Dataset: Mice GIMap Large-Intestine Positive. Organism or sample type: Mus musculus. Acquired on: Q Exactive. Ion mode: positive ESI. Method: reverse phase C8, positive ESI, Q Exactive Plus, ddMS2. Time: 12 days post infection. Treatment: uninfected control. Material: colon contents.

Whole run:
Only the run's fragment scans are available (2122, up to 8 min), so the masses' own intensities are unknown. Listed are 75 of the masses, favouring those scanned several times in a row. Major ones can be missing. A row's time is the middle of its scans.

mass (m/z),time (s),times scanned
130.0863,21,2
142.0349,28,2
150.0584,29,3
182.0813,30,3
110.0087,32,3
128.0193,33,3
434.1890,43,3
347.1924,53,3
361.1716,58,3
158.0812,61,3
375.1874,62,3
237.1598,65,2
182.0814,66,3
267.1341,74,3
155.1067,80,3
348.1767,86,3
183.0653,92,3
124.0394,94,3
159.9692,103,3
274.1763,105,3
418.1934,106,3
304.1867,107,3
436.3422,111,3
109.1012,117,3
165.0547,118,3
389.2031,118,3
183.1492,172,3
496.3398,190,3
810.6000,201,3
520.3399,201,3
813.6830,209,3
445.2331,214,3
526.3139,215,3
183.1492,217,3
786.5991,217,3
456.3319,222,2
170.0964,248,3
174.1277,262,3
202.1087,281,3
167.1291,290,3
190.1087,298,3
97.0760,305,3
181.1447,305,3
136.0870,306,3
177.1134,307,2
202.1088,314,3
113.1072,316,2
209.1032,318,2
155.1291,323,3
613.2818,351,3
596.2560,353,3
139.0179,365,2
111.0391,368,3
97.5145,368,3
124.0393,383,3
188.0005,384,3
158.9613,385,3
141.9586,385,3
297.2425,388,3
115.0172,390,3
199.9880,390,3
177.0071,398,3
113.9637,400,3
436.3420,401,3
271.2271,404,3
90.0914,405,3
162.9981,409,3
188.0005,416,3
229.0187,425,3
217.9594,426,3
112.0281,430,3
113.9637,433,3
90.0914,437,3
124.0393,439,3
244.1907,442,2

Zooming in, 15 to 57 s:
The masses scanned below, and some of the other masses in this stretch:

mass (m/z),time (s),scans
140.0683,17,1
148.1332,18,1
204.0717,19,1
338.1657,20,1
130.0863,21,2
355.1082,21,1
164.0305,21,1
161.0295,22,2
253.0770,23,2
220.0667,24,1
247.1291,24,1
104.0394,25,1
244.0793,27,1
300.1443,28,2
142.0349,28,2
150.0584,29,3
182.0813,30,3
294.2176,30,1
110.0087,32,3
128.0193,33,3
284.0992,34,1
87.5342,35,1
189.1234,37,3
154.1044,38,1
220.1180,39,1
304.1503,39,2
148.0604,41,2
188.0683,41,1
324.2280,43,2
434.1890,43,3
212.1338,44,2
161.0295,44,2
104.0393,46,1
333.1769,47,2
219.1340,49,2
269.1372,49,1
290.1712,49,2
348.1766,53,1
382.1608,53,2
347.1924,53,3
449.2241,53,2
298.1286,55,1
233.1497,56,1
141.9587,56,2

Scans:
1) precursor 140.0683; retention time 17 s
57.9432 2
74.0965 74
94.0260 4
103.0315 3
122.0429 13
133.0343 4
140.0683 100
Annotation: Tentative composition C5H11NNaO2+. This ion alone may not settle the call.

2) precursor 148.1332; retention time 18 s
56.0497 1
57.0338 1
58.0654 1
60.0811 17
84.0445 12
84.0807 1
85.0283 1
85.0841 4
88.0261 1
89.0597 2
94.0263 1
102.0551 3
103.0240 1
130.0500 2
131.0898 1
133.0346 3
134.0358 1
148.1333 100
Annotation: Composition C7H18NO2+; not identified further.

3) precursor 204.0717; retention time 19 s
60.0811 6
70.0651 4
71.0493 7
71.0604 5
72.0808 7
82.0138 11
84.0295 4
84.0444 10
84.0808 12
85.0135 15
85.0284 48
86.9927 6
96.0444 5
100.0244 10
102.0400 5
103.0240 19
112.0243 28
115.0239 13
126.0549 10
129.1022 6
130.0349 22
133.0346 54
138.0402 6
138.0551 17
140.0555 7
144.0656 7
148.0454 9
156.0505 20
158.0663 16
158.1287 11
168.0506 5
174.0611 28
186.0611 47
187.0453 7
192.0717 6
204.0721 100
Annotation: Neutral losses: H2O to 186.0611, CH2O to 174.0611, CH2O2 to 158.0663, CH2O2 + H2O to 140.0555. Formula: undetermined. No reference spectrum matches.

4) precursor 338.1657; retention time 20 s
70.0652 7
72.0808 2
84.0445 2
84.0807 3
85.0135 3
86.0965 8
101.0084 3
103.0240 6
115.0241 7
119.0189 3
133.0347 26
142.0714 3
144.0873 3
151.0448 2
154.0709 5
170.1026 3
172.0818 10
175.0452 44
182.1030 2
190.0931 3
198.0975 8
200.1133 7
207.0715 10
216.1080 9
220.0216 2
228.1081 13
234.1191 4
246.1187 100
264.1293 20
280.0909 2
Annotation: By mass alone: 86.0965 C5H12N+, 70.0652 C4H8N+. Formula: undetermined. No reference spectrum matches.

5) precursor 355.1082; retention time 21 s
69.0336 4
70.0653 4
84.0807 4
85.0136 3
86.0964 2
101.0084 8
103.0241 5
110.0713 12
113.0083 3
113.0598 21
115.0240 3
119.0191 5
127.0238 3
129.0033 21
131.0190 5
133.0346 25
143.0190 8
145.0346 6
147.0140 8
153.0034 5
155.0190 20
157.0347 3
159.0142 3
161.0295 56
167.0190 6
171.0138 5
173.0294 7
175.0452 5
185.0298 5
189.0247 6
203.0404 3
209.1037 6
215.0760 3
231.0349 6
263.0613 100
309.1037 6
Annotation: By mass alone: 113.0598 C6H9O2+, 110.0713 C5H8N3+. Formula: undetermined. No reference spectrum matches.

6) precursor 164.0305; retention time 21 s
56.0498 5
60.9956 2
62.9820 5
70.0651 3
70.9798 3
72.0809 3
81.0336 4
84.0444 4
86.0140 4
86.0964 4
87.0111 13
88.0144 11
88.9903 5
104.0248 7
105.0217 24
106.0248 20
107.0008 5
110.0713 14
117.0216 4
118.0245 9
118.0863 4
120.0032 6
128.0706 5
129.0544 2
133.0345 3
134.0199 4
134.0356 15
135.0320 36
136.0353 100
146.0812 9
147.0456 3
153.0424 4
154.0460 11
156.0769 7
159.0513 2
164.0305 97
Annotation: Neutral losses: CO to 136.0353. Formula: undetermined. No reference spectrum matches.

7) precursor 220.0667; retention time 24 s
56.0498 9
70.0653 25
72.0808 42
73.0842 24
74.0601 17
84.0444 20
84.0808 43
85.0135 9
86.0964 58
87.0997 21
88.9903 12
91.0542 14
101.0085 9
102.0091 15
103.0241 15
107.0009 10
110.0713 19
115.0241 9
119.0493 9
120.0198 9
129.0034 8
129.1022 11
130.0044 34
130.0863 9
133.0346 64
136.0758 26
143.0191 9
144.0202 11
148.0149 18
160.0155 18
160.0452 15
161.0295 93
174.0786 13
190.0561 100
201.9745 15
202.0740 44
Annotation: Neutral losses: CH2O to 190.0561, C2H4O2 to 160.0452. Formula: undetermined. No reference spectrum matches.

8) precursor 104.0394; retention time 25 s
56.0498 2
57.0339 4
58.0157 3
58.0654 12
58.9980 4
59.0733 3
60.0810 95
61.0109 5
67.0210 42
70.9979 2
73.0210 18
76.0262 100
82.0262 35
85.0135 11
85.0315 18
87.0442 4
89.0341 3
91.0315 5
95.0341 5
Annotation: By mass alone: 58.0654 C3H8N+. Formula: undetermined. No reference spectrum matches.

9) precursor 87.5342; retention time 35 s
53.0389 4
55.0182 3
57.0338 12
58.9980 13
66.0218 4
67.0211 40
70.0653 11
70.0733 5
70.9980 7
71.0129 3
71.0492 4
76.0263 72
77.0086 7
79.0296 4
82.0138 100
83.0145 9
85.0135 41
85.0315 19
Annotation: Formula: undetermined. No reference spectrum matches.

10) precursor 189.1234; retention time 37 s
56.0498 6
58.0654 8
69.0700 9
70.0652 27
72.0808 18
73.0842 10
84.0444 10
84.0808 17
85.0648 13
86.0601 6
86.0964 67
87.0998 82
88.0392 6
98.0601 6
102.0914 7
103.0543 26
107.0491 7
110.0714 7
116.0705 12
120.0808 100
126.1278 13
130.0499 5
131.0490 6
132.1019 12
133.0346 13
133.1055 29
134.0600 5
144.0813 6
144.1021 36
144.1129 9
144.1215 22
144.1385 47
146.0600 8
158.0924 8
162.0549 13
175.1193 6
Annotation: C8H17N2O3+; most likely C8H16N2O3 as [M+H]+. No structure assigned.

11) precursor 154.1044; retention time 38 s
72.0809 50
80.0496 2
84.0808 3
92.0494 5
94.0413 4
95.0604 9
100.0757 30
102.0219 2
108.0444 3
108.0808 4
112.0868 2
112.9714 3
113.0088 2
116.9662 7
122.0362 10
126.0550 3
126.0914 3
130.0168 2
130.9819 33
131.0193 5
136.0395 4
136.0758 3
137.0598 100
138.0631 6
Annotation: Formula: undetermined. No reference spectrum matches.

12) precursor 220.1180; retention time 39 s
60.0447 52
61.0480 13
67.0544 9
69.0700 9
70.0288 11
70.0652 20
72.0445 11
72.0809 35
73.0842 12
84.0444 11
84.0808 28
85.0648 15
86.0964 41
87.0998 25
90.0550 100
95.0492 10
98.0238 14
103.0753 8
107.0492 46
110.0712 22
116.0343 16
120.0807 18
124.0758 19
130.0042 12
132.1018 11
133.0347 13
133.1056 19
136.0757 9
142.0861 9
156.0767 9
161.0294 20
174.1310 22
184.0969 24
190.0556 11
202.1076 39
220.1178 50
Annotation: Likely pantothenic acid, CC(C)(CO)C(O)C(=O)NCCC(=O)O (C9H17NO5, [M+H]+). Confidence 0.76.
Fragment ions:
  60.0447 C2H6NO+
  67.0544 C5H7+
  69.0700 C5H9+
  70.0288 C3H4NO+
  70.0652 C4H8N+
  72.0445 C3H6NO+
  72.0809 C4H10N+
  84.0444 C4H6NO+
  84.0808 C5H10N+
  85.0648 C5H9O+
  86.0964 C5H12N+
  90.0550 C3H8NO2+
  95.0492 C6H7O+
  98.0238 C4H4NO2+
  103.0753 C5H11O2+ (*C(O)C(C)(C)CO)
  107.0492 C7H7O+
  116.0343 C4H6NO3+ (*C(=O)NCCC(=O)O)
  120.0807 C8H10N+
  124.0758 C7H10NO+
  132.1018 C6H14NO2+ (loss of C3H4O3)
  136.0757 C8H10NO+
  142.0861 C7H12NO2+ (loss of C2H6O3)
  184.0969 C9H14NO3+ (loss of 2 H2O)
  202.1076 C9H16NO4+ (loss of H2O)
  220.1178 C9H18NO5+ precursor
Possible structures for C9H17NO5 [M+H]+ (probability):
  pantothenic acid, CC(C)(CO)C(O)C(=O)NCCC(=O)O: 0.76
  something else: 0.24

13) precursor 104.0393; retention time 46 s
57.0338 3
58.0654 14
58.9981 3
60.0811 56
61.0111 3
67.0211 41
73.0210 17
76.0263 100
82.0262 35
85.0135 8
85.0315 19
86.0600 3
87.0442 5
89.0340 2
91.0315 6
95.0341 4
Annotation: By mass alone: 58.0654 C3H8N+. Formula: undetermined. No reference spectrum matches.

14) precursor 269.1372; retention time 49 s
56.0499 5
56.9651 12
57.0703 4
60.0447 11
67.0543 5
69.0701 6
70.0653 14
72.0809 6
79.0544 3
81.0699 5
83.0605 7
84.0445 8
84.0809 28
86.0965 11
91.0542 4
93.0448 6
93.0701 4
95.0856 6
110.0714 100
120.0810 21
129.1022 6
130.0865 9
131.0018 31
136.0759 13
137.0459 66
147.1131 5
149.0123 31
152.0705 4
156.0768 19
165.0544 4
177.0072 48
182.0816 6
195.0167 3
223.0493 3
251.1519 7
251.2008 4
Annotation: By mass alone: 156.0768 C6H10N3O2+, 147.1131 C6H15N2O2+, 137.0459 C5H5N4O+, 136.0759 C8H10NO+, 130.0865 C6H12NO2+, 129.1022 C6H13N2O+, 120.0810 C8H10N+, 110.0714 C5H8N3+, 95.0856 C7H11+, 93.0448 C5H5N2+, 86.0965 C5H12N+, 84.0809 C5H10N+, 84.0445 C4H6NO+, 83.0605 C4H7N2+, 81.0699 C6H9+, 72.0809 C4H10N+, 70.0653 C4H8N+, 69.0701 C5H9+, 67.0543 C5H7+, 60.0447 C2H6NO+, 56.0499 C3H6N+. Formula: undetermined. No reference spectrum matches.

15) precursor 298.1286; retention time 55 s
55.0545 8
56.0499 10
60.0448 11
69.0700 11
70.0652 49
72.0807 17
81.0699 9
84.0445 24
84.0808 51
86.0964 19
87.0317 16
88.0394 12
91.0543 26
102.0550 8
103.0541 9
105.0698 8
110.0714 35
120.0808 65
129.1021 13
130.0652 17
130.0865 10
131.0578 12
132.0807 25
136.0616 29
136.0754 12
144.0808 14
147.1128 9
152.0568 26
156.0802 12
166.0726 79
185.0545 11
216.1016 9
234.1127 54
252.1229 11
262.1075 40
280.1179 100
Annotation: C14H20NO6+; most likely C14H19NO6 as [M+H]+. No structure assigned. A better scan would help confirm this. Confidence 0.90.
Fragment ions:
  55.0545 C4H7+
  56.0499 C3H6N+
  60.0448 C2H6NO+
  69.0700 C5H9+
  70.0652 C4H8N+
  72.0807 C4H10N+
  81.0699 C6H9+
  84.0445 C4H6NO+
  84.0808 C5H10N+
  86.0964 C5H12N+
  88.0394 C3H6NO2+
  91.0543 C7H7+
  102.0550 C4H8NO2+
  103.0541 C8H7+
  105.0698 C8H9+
  120.0808 C8H10N+
  130.0652 C9H8N+
  130.0865 C6H12NO2+
  132.0807 C9H10N+
  136.0754 C8H10NO+
  144.0808 C10H10N+
  156.0802 C11H10N+
  216.1016 C13H14NO2+
  234.1127 C13H16NO3+ (loss of CH2O2 + H2O)
  252.1229 C13H18NO4+ (loss of CH2O2)
  262.1075 C14H16NO4+ (loss of 2 H2O)
  280.1179 C14H18NO5+ (loss of H2O)
Possible structures for C14H19NO6 [M+H]+ (probability):
  O=C(O)C(Cc1ccccc1)NCC(=O)C(O)C(O)CO: 0.16
  O=C(O)C(Cc1ccccc1)NCC1(O)OCC(O)C1O: 0.12
  something else: 0.72

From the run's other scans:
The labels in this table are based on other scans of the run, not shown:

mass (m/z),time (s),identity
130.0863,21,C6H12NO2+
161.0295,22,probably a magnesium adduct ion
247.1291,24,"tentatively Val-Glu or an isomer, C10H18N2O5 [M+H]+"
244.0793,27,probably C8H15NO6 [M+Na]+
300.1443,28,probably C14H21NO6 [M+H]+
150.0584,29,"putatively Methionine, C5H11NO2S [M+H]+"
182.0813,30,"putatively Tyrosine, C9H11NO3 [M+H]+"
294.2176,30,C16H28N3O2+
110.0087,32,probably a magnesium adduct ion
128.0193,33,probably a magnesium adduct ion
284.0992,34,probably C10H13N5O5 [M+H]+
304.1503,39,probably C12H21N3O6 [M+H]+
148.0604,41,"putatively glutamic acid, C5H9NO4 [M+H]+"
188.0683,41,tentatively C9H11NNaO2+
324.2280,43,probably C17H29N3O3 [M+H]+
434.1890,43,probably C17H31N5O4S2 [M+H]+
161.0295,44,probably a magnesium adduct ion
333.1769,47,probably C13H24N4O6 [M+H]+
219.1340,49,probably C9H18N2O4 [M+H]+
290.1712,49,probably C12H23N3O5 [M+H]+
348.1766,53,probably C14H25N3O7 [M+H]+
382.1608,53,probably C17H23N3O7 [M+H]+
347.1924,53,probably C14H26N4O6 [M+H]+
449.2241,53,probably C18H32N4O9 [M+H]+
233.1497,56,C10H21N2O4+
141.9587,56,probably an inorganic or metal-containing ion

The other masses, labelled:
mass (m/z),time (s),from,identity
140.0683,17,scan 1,tentatively C5H11NNaO2+
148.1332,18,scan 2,probably C7H18NO2+
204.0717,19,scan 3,not assigned
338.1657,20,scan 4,not assigned
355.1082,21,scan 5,not assigned
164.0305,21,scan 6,not assigned
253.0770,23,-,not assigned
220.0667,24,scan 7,not assigned
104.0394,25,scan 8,not assigned
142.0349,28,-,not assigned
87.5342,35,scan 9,not assigned
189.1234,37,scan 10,probably C8H16N2O3 [M+H]+
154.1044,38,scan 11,not assigned
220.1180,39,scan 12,"likely pantothenic acid, C9H17NO5 [M+H]+"
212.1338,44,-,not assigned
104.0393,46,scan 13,not assigned
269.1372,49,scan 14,not assigned
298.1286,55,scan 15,probably C14H19NO6 [M+H]+